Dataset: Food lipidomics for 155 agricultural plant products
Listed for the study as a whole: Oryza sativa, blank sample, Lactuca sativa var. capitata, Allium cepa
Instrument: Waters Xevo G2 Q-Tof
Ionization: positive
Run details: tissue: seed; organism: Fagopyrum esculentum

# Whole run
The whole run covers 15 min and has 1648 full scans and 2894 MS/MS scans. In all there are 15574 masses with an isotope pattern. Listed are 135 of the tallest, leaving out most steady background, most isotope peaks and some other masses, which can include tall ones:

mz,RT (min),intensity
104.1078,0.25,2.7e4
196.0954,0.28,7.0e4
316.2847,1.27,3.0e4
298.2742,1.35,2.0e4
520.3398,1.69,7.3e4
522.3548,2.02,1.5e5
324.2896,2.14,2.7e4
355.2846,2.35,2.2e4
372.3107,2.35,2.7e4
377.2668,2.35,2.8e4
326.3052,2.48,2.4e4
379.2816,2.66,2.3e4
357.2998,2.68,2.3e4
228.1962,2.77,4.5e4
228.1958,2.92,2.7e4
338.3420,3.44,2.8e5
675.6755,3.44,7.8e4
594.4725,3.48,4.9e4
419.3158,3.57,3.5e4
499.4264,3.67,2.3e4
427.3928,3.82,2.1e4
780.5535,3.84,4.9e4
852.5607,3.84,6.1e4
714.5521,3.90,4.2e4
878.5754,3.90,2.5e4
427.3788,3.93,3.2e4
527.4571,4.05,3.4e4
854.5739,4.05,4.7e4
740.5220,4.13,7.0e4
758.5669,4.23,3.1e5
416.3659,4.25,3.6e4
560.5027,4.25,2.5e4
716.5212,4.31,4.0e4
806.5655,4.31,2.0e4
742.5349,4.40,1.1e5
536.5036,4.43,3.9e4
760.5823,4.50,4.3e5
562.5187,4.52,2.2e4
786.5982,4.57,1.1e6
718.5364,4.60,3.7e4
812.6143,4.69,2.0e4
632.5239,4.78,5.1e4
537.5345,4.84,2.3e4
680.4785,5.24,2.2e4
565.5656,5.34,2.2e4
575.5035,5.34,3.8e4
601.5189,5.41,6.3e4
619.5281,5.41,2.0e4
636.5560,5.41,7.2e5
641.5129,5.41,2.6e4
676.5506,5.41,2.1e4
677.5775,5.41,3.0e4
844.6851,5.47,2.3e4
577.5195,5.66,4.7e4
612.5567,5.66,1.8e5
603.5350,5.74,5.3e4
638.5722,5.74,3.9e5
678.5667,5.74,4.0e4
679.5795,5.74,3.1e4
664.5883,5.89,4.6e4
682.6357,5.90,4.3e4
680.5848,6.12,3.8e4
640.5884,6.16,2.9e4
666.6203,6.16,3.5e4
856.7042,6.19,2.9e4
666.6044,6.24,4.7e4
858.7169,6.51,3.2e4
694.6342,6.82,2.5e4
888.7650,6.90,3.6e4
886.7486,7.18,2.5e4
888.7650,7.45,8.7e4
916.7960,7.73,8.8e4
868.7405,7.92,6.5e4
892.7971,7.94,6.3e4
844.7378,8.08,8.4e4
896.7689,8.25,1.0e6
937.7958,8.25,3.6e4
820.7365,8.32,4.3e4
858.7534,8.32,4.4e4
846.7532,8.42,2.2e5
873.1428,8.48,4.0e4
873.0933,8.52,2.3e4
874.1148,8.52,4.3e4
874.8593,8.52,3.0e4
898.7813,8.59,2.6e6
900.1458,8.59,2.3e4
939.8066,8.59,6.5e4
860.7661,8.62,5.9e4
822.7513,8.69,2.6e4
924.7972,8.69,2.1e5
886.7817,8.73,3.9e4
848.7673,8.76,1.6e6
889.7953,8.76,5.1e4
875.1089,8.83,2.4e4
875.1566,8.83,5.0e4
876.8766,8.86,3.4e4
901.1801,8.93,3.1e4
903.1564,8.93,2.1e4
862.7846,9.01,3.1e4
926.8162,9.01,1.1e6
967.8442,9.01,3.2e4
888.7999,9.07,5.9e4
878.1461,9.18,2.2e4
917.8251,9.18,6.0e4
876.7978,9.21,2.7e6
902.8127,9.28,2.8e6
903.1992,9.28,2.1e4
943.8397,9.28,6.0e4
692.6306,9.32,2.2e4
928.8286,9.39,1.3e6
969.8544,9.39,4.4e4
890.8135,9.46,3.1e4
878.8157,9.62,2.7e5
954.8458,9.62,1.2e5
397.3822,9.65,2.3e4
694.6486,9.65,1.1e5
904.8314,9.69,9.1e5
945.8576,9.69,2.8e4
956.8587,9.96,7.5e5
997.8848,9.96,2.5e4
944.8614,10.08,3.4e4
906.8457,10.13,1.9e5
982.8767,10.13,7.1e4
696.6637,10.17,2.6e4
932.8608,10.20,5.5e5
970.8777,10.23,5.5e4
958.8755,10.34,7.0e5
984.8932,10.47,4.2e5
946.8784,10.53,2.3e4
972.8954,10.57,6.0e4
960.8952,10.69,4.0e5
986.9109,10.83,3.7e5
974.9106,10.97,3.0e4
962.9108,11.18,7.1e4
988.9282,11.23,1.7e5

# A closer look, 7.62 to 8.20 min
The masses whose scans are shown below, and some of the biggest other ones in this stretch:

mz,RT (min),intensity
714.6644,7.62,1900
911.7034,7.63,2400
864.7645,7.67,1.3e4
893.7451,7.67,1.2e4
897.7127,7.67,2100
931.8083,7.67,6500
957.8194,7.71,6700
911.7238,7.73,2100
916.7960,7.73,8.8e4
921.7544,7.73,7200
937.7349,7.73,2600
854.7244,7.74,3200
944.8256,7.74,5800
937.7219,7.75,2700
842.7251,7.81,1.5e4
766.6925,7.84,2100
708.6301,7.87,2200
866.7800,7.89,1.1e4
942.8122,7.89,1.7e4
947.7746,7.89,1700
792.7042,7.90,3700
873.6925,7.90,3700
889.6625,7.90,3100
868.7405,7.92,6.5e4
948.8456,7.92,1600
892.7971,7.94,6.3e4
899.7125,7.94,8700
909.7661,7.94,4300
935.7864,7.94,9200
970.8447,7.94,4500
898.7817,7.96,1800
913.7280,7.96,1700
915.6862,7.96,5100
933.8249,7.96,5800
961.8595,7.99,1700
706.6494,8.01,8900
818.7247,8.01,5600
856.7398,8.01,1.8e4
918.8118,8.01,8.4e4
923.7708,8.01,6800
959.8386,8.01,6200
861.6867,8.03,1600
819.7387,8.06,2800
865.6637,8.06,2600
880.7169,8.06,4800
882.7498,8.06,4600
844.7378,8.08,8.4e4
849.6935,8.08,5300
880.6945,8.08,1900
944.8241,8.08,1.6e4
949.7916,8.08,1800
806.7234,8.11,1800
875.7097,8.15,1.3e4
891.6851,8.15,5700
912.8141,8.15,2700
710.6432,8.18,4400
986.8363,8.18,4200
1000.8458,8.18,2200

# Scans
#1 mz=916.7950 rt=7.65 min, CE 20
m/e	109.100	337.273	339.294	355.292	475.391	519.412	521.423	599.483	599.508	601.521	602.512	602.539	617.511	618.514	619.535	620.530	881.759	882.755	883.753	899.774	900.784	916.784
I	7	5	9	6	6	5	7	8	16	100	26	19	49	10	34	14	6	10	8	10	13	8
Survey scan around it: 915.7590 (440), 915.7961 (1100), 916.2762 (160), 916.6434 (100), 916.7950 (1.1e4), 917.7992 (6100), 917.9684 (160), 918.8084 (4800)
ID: Composition C57H106NO7+; not identified further. (p = 1.00). Class: Glycerolipids.
Annotated peaks: 899.774 = C57H103O7+ (loss of NH3) | 882.755 = C56H100NO6+ | 881.759 = C57H101O6+ (loss of H2O + NH3) | 620.530 = C38H70NO5+ | 619.535 = C39H71O5+ | 617.511 = C39H69O5+ | 602.539 = C35H72NO6+ | 602.512 = C38H68NO4+ | 601.521 = C39H69O4+ | 599.508 = C39H67O4+ | 599.483 = C35H67O7+ | 521.423 = C32H57O5+ | 475.391 = C34H51O+ | 337.273 = C21H37O3+ | 109.100 = C8H13+

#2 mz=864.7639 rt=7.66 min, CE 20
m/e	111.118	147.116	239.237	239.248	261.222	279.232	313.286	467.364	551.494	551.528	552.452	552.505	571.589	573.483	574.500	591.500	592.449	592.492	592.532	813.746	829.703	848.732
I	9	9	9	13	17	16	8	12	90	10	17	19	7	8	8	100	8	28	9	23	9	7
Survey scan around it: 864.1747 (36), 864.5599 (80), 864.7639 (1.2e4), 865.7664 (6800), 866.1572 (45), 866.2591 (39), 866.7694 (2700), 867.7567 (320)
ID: Composition C53H102NO7+; not identified further. (p = 0.93).
Annotated peaks: 848.732 = C52H98NO7+ (loss of CH4) | 592.532 = C37H70NO4+ | 592.492 = C36H66NO5+ | 591.500 = C37H67O5+ | 574.500 = C33H68NO6+ | 467.364 = C35H47+ | 313.286 = C23H37+ | 279.232 = C18H31O2+ | 261.222 = C18H29O+ | 239.237 = C16H31O+ | 147.116 = C11H15+ | 111.118 = C8H15+

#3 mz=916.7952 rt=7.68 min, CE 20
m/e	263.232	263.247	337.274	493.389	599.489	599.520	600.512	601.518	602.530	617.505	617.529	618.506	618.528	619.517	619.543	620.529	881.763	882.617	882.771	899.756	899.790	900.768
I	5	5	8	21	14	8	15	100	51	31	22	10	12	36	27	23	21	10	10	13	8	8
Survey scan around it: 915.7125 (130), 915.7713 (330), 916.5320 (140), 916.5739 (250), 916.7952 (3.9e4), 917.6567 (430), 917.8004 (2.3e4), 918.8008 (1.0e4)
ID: Composition C57H106NO7+; not identified further. (p = 1.00).
Annotated peaks: 900.768 = C56H102NO7+ (loss of CH4) | 881.763 = C57H101O6+ (loss of H2O + NH3) | 620.529 = C38H70NO5+ | 618.528 = C35H72NO7+ | 601.518 = C39H69O4+ | 599.520 = C36H71O6+ | 599.489 = C35H67O7+ | 493.389 = C30H53O5+ | 337.274 = C21H37O3+

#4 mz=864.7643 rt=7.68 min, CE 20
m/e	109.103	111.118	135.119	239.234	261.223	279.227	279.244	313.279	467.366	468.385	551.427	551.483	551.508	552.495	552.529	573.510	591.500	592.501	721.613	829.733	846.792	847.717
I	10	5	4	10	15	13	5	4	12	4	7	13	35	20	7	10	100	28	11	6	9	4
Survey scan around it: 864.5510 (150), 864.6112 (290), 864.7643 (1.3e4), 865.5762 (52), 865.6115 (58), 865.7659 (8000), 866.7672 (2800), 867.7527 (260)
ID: Composition C53H102NO7+; not identified further. (p = 0.98).
Annotated peaks: 829.733 = C53H97O6+ (loss of H2O + NH3) | 591.500 = C37H67O5+ | 573.510 = C34H69O6+ | 552.495 = C34H66NO4+ | 551.508 = C35H67O4+ | 551.427 = C33H59O6+ | 468.385 = C31H50NO2+ | 467.366 = C35H47+ | 261.223 = C18H29O+ | 111.118 = C8H15+ | 109.103 = C8H13+

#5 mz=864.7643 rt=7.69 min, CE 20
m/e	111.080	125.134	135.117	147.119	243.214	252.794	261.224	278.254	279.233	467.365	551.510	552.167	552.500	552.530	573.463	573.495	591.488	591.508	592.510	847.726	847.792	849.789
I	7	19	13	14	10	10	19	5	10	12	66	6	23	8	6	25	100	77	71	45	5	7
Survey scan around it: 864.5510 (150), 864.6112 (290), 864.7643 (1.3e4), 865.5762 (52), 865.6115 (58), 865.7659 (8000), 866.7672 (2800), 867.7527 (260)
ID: Composition C53H102NO7+; not identified further. This scan alone may not settle the call. (p = 0.96).
Annotated peaks: 592.510 = C33H70NO7+ | 552.530 = C35H70NO3+ | 552.500 = C34H66NO4+ | 467.365 = C35H47+ | 279.233 = C18H31O2+ | 261.224 = C18H29O+ | 135.117 = C10H15+ | 125.134 = C9H17+ | 111.080 = C7H11O+

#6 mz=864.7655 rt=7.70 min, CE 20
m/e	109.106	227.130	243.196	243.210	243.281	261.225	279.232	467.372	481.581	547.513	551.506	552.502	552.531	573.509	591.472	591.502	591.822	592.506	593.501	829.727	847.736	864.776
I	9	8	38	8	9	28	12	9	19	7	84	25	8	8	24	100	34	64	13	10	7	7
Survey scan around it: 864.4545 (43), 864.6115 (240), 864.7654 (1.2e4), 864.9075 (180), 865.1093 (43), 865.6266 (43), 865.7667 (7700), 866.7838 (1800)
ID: Composition C53H102NO7+; not identified further. (p = 0.93). Class: Glycerolipids.
Annotated peaks: 847.736 = C53H99O7+ (loss of NH3) | 829.727 = C53H97O6+ (loss of H2O + NH3) | 591.502 = C37H67O5+ | 573.509 = C34H69O6+ | 552.531 = C35H70NO3+ | 552.502 = C34H66NO4+ | 551.506 = C35H67O4+ | 547.513 = C36H67O3+ | 467.372 = C28H51O5+ | 279.232 = C18H31O2+ | 243.210 = C18H27+ | 243.196 = C14H27O3+

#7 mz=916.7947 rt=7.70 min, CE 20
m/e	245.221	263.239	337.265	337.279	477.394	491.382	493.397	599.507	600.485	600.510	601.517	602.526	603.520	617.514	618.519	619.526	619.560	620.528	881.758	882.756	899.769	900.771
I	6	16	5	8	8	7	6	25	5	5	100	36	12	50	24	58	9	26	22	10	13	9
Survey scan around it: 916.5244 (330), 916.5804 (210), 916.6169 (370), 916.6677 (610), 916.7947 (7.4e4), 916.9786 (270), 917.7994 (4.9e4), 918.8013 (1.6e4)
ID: Composition C57H106NO7+; not identified further. (p = 1.00).
Annotated peaks: 900.771 = C56H102NO7+ (loss of CH4) | 899.769 = C57H103O7+ (loss of NH3) | 882.756 = C56H100NO6+ | 881.758 = C57H101O6+ (loss of H2O + NH3) | 619.560 = C40H75O4+ | 619.526 = C39H71O5+ | 617.514 = C39H69O5+ | 601.517 = C39H69O4+ | 600.485 = C34H66NO7+ | 599.507 = C39H67O4+ | 477.394 = C30H53O4+ | 263.239 = C18H31O+

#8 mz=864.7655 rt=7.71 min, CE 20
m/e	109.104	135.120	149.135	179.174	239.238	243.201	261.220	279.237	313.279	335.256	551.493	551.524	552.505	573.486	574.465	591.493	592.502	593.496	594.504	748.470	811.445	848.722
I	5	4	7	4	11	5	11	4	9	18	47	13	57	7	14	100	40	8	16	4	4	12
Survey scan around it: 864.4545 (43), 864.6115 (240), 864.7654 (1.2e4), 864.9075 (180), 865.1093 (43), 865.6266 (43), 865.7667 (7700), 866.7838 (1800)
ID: Composition C53H102NO7+; not identified further. (p = 0.93). Class: Glycerolipids.
Annotated peaks: 594.504 = C36H68NO5+ | 591.493 = C37H67O5+ | 574.465 = C32H64NO7+ | 335.256 = C21H35O3+ | 261.220 = C18H29O+ | 239.238 = C16H31O+

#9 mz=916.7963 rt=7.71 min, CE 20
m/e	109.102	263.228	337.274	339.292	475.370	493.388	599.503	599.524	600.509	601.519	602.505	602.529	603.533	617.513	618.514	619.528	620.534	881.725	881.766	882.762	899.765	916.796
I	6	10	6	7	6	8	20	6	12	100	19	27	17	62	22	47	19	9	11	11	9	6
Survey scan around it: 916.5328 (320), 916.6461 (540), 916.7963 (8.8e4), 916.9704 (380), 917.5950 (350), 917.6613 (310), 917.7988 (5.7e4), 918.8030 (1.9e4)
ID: Composition C57H106NO7+; not identified further. (p = 1.00).
Annotated peaks: 916.796 = C57H106NO7+ (precursor) | 899.765 = C57H103O7+ (loss of NH3) | 882.762 = C56H100NO6+ | 881.766 = C57H101O6+ (loss of H2O + NH3) | 619.528 = C39H71O5+ | 617.513 = C39H69O5+ | 603.533 = C39H71O4+ | 601.519 = C39H69O4+ | 599.524 = C36H71O6+ | 599.503 = C39H67O4+ | 493.388 = C30H53O5+ | 337.274 = C21H37O3+ | 109.102 = C8H13+

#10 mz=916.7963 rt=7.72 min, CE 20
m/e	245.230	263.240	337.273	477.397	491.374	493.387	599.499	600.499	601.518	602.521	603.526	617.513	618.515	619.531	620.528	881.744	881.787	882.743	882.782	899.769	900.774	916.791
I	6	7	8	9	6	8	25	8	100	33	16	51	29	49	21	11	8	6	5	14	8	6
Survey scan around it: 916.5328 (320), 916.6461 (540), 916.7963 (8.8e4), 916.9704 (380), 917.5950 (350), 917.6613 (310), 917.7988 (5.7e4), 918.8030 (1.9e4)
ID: Composition C57H106NO7+; not identified further. (p = 1.00).
Annotated peaks: 916.791 = C57H106NO7+ (precursor) | 899.769 = C57H103O7+ (loss of NH3) | 620.528 = C38H70NO5+ | 619.531 = C39H71O5+ | 618.515 = C38H68NO5+ | 617.513 = C39H69O5+ | 601.518 = C39H69O4+ | 600.499 = C38H66NO4+ | 599.499 = C39H67O4+ | 491.374 = C30H51O5+ | 337.273 = C21H37O3+

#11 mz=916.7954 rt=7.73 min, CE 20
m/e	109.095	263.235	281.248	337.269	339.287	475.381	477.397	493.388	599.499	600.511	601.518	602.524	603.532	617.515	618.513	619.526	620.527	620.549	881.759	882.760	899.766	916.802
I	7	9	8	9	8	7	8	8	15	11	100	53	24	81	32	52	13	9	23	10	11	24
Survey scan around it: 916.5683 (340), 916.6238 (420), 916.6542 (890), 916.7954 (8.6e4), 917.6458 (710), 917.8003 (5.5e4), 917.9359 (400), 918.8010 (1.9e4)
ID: Composition C57H106NO7+; not identified further. (p = 1.00).
Annotated peaks: 916.802 = C57H106NO7+ (precursor) | 899.766 = C57H103O7+ (loss of NH3) | 881.759 = C57H101O6+ (loss of H2O + NH3) | 620.549 = C35H74NO7+ | 619.526 = C39H71O5+ | 618.513 = C38H68NO5+ | 617.515 = C39H69O5+ | 603.532 = C39H71O4+ | 601.518 = C39H69O4+ | 599.499 = C39H67O4+ | 493.388 = C30H53O5+ | 339.287 = C21H39O3+ | 281.248 = C18H33O2+ | 263.235 = C18H31O+

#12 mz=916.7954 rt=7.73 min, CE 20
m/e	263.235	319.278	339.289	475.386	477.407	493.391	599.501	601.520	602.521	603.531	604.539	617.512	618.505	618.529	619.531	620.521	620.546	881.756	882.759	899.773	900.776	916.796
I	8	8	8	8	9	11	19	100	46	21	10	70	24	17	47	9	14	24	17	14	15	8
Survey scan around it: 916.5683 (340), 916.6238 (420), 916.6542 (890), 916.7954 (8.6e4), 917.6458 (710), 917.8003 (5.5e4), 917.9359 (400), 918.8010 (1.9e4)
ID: Composition C57H106NO7+; not identified further. (p = 1.00). Class: Glycerolipids.
Annotated peaks: 916.796 = C57H106NO7+ (precursor) | 899.773 = C57H103O7+ (loss of NH3) | 882.759 = C56H100NO6+ | 881.756 = C57H101O6+ (loss of H2O + NH3) | 620.546 = C35H74NO7+ | 620.521 = C38H70NO5+ | 619.531 = C39H71O5+ | 618.529 = C35H72NO7+ | 618.505 = C38H68NO5+ | 617.512 = C39H69O5+ | 603.531 = C39H71O4+ | 601.520 = C39H69O4+ | 599.501 = C39H67O4+ | 493.391 = C30H53O5+ | 477.407 = C34H53O+ | 339.289 = C21H39O3+ | 263.235 = C18H31O+

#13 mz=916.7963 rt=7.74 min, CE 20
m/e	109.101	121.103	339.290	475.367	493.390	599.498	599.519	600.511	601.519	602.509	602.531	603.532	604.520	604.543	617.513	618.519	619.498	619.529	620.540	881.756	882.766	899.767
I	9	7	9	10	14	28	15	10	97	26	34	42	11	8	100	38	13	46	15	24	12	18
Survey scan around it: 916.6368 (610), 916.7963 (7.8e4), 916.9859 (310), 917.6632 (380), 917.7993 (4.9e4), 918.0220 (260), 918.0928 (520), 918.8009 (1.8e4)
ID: Composition C57H106NO7+; not identified further. (p = 1.00).
Annotated peaks: 899.767 = C57H103O7+ (loss of NH3) | 881.756 = C57H101O6+ (loss of H2O + NH3) | 619.529 = C39H71O5+ | 619.498 = C38H67O6+ | 617.513 = C39H69O5+ | 604.520 = C34H70NO7+ | 603.532 = C39H71O4+ | 602.531 = C35H72NO6+ | 602.509 = C38H68NO4+ | 601.519 = C39H69O4+ | 599.519 = C36H71O6+ | 599.498 = C39H67O4+ | 493.390 = C30H53O5+ | 339.290 = C21H39O3+ | 109.101 = C8H13+

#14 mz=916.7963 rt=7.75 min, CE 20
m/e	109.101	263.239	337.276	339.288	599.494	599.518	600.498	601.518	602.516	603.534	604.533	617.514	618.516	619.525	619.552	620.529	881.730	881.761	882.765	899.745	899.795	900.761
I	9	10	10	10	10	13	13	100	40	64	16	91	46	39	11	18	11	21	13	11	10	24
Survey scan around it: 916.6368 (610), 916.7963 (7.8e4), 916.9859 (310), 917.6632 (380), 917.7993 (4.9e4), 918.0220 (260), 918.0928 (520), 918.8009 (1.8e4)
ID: Composition C57H106NO7+; not identified further. (p = 1.00).
Annotated peaks: 900.761 = C56H102NO7+ (loss of CH4) | 881.761 = C57H101O6+ (loss of H2O + NH3) | 619.552 = C36H75O7+ | 619.525 = C39H71O5+ | 617.514 = C39H69O5+ | 604.533 = C38H70NO4+ | 603.534 = C39H71O4+ | 602.516 = C38H68NO4+ | 601.518 = C39H69O4+ | 600.498 = C38H66NO4+ | 339.288 = C21H39O3+ | 263.239 = C18H31O+ | 109.101 = C8H13+

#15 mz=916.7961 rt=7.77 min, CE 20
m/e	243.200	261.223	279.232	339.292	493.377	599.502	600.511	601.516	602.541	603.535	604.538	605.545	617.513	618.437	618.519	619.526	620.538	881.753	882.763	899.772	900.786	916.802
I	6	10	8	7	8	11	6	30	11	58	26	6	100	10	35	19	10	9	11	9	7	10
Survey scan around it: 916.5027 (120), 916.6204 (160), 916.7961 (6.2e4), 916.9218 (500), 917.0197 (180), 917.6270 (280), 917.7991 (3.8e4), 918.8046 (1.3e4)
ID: Tentative composition C57H106NO7+.
Annotated peaks: 916.802 = C57H106NO7+ (precursor) | 899.772 = C57H103O7+ (loss of NH3) | 882.763 = C56H100NO6+ | 881.753 = C57H101O6+ (loss of H2O + NH3) | 619.526 = C39H71O5+ | 617.513 = C39H69O5+ | 605.545 = C39H73O4+ | 603.535 = C39H71O4+ | 602.541 = C35H72NO6+ | 601.516 = C39H69O4+ | 599.502 = C39H67O4+ | 279.232 = C18H31O2+ | 261.223 = C18H29O+

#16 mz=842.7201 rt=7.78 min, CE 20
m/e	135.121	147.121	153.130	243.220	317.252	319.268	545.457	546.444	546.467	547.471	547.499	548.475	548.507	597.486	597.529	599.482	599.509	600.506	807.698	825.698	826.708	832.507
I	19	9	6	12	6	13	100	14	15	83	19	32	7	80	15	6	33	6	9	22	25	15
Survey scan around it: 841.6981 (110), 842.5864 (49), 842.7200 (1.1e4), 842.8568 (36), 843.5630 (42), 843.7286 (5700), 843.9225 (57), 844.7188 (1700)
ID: Lipid: TG 50:5 (C53H92O6, [M+NH4]+).
Annotated peaks: 825.698 = C53H93O6+ (loss of NH3) | 599.509 = C39H67O4+ | 597.529 = C40H69O3+ | 597.486 = C39H65O4+ | 548.507 = C35H66NO3+ | 547.499 = C32H67O6+ | 547.471 = C35H63O4+ | 545.457 = C35H61O4+

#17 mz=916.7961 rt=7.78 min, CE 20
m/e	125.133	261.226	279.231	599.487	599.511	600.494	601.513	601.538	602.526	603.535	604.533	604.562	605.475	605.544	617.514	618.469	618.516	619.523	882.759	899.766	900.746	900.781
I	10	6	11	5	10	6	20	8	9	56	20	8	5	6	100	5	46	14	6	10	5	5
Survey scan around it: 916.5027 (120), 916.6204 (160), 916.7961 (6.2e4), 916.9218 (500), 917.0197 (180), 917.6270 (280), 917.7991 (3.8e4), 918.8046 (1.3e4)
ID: Composition C57H106NO7+; not identified further. (p = 0.94).
Annotated peaks: 899.766 = C57H103O7+ (loss of NH3) | 882.759 = C56H100NO6+ | 618.469 = C37H64NO6+ | 617.514 = C39H69O5+ | 605.475 = C37H65O6+ | 604.562 = C39H74NO3+ | 604.533 = C38H70NO4+ | 603.535 = C39H71O4+ | 601.538 = C36H73O6+ | 601.513 = C39H69O4+ | 600.494 = C38H66NO4+ | 599.487 = C35H67O7+ | 279.231 = C18H31O2+ | 125.133 = C9H17+

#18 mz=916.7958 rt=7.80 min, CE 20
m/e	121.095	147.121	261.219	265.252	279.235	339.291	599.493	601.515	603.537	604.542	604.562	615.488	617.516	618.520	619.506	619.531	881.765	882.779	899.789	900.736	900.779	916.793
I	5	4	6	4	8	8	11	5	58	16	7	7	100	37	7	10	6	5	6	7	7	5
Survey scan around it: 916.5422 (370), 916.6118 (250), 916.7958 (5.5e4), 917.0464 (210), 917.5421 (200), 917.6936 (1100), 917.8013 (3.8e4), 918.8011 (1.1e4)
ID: Tentative composition C57H106NO7+.
Annotated peaks: 916.793 = C57H106NO7+ (precursor) | 881.765 = C57H101O6+ (loss of H2O + NH3) | 619.531 = C39H71O5+ | 617.516 = C39H69O5+ | 604.562 = C39H74NO3+ | 603.537 = C39H71O4+ | 601.515 = C39H69O4+ | 599.493 = C35H67O7+ | 339.291 = C21H39O3+ | 279.235 = C18H31O2+ | 265.252 = C18H33O+ | 261.219 = C18H29O+

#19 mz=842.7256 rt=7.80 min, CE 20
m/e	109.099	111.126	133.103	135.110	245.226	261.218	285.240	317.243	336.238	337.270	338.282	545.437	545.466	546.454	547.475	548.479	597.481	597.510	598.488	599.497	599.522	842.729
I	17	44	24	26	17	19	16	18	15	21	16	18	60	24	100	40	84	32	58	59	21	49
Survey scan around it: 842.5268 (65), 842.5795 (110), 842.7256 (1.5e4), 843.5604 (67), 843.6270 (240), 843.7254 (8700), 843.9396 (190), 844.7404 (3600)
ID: Composition C53H96NO6+; not identified further. (p = 0.94). Class: Glycerolipids.
Annotated peaks: 842.729 = C53H96NO6+ (precursor) | 599.522 = C36H71O6+ | 599.497 = C39H67O4+ | 598.488 = C38H64NO4+ | 597.510 = C36H69O6+ | 547.475 = C35H63O4+ | 546.454 = C34H60NO4+ | 336.238 = C16H34NO6+ | 285.240 = C17H33O3+ | 245.226 = C18H29+

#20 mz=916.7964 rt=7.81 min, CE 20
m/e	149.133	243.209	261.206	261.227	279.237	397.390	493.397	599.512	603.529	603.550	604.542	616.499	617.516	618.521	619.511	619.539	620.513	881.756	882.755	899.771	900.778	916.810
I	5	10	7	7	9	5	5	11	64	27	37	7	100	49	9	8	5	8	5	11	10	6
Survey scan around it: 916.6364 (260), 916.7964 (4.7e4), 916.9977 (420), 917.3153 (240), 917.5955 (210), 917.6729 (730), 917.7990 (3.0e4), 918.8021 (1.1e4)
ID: Tentative composition C57H106NO7+.
Annotated peaks: 899.771 = C57H103O7+ (loss of NH3) | 882.755 = C56H100NO6+ | 881.756 = C57H101O6+ (loss of H2O + NH3) | 617.516 = C39H69O5+ | 616.499 = C38H66NO5+ | 603.550 = C36H75O6+ | 603.529 = C39H71O4+ | 261.206 = C14H29O4+ | 243.209 = C18H27+ | 149.133 = C11H17+

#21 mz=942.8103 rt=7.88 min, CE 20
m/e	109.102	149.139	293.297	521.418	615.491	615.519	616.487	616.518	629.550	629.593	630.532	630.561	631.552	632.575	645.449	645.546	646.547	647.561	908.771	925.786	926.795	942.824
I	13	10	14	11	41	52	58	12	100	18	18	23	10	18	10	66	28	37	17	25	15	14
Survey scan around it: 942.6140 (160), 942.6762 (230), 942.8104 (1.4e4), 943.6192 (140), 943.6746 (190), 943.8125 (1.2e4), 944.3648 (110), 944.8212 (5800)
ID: Composition C59H108NO7+; not identified further. This scan alone may not settle the call. (p = 0.95).
Annotated peaks: 925.786 = C59H105O7+ (loss of NH3) | 908.771 = C58H102NO6+ | 647.561 = C41H75O5+ | 645.546 = C41H73O5+ | 631.552 = C37H75O7+ | 630.532 = C36H72NO7+ | 629.593 = C42H77O3+ | 629.550 = C41H73O4+ | 616.518 = C35H70NO7+ | 615.519 = C36H71O7+ | 521.418 = C32H57O5+ | 109.102 = C8H13+

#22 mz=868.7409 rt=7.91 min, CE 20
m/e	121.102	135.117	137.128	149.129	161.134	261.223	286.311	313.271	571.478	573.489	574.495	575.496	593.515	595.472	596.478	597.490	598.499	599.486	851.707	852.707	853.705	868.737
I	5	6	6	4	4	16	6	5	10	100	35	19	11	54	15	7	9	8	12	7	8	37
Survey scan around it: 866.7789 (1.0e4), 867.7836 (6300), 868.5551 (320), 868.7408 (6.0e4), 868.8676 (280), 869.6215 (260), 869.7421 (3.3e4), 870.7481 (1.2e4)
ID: triacylglycerol; TG 52:6; C55H94O6; [M+NH4]+.
Annotated peaks: 868.737 = C55H98NO6+ (precursor) | 852.707 = C54H94NO6+ (loss of CH4) | 851.707 = C55H95O6+ (loss of NH3) | 598.499 = C35H68NO6+ | 597.490 = C39H65O4+ | 595.472 = C39H63O4+ | 593.515 = C37H69O5+ | 573.489 = C37H65O4+ | 571.478 = C37H63O4+ | 313.271 = C19H37O3+ | 286.311 = C18H40NO+ | 261.223 = C18H29O+ | 135.117 = C10H15+ | 121.102 = C9H13+

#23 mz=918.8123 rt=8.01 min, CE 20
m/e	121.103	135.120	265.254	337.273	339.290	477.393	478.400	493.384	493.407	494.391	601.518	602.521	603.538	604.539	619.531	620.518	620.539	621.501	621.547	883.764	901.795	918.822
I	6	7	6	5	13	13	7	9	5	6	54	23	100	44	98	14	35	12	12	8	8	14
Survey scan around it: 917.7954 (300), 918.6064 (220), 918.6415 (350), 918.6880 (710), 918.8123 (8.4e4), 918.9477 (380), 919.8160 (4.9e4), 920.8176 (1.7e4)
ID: Tentative composition C57H108NO7+.
Annotated peaks: 918.822 = C57H108NO7+ (precursor) | 901.795 = C57H105O7+ (loss of NH3) | 621.547 = C39H73O5+ | 619.531 = C39H71O5+ | 603.538 = C39H71O4+ | 601.518 = C39H69O4+ | 493.384 = C37H49+ | 477.393 = C30H53O4+ | 339.290 = C21H39O3+ | 337.273 = C21H37O3+ | 265.254 = C18H33O+

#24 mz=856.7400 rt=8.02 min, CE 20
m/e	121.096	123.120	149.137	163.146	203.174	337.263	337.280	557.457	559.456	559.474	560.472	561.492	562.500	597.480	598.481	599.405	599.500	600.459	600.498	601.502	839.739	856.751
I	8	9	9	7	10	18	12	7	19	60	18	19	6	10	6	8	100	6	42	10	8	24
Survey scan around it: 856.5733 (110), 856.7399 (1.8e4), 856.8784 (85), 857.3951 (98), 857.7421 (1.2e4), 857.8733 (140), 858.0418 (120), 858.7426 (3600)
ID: Composition C54H98NO6+; not identified further. (p = 0.91).
Annotated peaks: 600.498 = C38H66NO4+ | 600.459 = C37H62NO5+ | 599.500 = C39H67O4+ | 598.481 = C38H64NO4+ | 562.500 = C32H68NO6+ | 561.492 = C36H65O4+ | 560.472 = C35H62NO4+ | 559.474 = C36H63O4+ | 557.457 = C36H61O4+

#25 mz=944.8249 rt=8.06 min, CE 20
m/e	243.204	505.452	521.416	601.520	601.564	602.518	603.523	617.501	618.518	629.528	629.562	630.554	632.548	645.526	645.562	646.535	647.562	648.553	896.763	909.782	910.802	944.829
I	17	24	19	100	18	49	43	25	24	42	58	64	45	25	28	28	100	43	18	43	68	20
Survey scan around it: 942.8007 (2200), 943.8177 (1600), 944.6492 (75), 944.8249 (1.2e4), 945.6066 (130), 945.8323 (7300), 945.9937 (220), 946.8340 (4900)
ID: Tentative composition C59H110NO7+. This scan alone may not settle the call. (p = 0.78).
Annotated peaks: 944.829 = C59H110NO7+ (precursor) | 909.782 = C59H105O6+ (loss of H2O + NH3) | 896.763 = C57H102NO6+ | 648.553 = C40H74NO5+ | 647.562 = C41H75O5+ | 646.535 = C40H72NO5+ | 645.562 = C38H77O7+ | 632.548 = C36H74NO7+ | 603.523 = C35H71O7+ | 602.518 = C38H68NO4+ | 601.520 = C39H69O4+ | 521.416 = C32H57O5+

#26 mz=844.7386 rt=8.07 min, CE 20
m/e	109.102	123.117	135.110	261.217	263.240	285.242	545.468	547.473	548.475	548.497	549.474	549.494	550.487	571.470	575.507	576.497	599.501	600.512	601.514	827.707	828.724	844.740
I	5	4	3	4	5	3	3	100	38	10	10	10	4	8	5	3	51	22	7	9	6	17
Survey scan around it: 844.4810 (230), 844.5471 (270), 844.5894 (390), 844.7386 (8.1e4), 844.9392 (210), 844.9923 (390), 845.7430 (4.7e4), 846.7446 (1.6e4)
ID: triacylglycerol; TG 50:4; C53H94O6; [M+NH4]+.
Annotated peaks: 844.740 = C53H98NO6+ (precursor) | 827.707 = C53H95O6+ (loss of NH3) | 599.501 = C39H67O4+ | 575.507 = C37H67O4+ | 571.470 = C37H63O4+ | 550.487 = C34H64NO4+ | 547.473 = C35H63O4+ | 109.102 = C8H13+

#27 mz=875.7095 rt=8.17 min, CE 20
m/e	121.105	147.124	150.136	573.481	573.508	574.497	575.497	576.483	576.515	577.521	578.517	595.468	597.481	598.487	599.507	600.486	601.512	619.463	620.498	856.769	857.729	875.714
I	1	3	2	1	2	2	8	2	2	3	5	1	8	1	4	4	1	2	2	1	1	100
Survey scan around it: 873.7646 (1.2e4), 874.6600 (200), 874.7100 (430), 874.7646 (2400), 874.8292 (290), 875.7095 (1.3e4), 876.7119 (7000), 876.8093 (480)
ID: Tentative composition C55H96NaO6+.
Annotated peaks: 875.714 = C55H96NaO6+ (precursor) | 597.481 = C37H66NaO4+ | 575.497 = C35H68NaO4+ | 573.481 = C35H66NaO4+

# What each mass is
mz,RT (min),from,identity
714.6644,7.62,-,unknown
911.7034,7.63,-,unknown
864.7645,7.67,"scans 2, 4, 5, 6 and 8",C53H102NO7+
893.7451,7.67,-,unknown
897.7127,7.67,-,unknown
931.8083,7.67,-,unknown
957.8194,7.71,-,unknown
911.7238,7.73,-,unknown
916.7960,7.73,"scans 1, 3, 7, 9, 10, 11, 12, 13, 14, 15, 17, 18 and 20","C57H106NO7+, which with 921.7544 and 937.7219 fits [M+NH4]+ of C57H102O7"
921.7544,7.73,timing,probably [M+Na]+ of the molecule that gives 916.7960 (C57H102O7)
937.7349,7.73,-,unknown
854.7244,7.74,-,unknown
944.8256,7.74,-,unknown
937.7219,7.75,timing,probably [M+K]+ of the molecule that gives 916.7960 (C57H102O7)
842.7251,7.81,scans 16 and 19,"TG 50:5, C53H92O6 [M+NH4]+"
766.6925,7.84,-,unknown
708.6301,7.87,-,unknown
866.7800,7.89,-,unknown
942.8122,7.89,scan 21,probably C59H108NO7+
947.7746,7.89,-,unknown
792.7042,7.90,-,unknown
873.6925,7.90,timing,probably [M+Na]+ of the molecule that gives 868.7405 (TG 52:6)
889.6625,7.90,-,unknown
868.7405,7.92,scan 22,"TG 52:6, C55H94O6 [M+NH4]+"
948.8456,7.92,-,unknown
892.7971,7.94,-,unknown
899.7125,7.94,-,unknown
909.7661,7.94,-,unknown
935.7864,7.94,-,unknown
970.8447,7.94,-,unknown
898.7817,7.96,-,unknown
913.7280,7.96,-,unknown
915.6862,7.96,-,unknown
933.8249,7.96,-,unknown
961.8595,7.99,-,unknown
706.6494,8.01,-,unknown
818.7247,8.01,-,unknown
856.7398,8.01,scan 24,C54H98NO6+
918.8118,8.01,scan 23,tentatively C57H108NO7+
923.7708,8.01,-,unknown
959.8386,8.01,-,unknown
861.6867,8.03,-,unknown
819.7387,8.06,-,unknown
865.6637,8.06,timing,probably [M+K]+ of the molecule that gives 844.7378 (TG 50:4)
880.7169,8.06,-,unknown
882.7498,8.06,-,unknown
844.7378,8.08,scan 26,"TG 50:4, C53H94O6 [M+NH4]+"
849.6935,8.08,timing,probably [M+Na]+ of the molecule that gives 844.7378 (TG 50:4)
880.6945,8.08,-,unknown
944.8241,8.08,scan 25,tentatively C59H110NO7+
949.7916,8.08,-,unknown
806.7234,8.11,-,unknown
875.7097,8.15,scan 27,tentatively C55H96NaO6+
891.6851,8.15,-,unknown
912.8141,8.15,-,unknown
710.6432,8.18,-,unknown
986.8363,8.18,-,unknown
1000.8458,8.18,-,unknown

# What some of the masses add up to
- At 7.73 min, 3 masses probably come from one molecule, C57H102O7: 916.7960 [M+NH4]+, 921.7544 [M+Na]+ and 937.7219 [M+K]+.
- At 7.92 min, 2 masses probably come from one molecule, TG 52:6 (C55H94O6): 868.7405 [M+NH4]+ and 873.6925 [M+Na]+.
- At 8.08 min, 3 masses probably come from one molecule, TG 50:4 (C53H94O6): 844.7378 [M+NH4]+, 849.6935 [M+Na]+ and 865.6637 [M+K]+.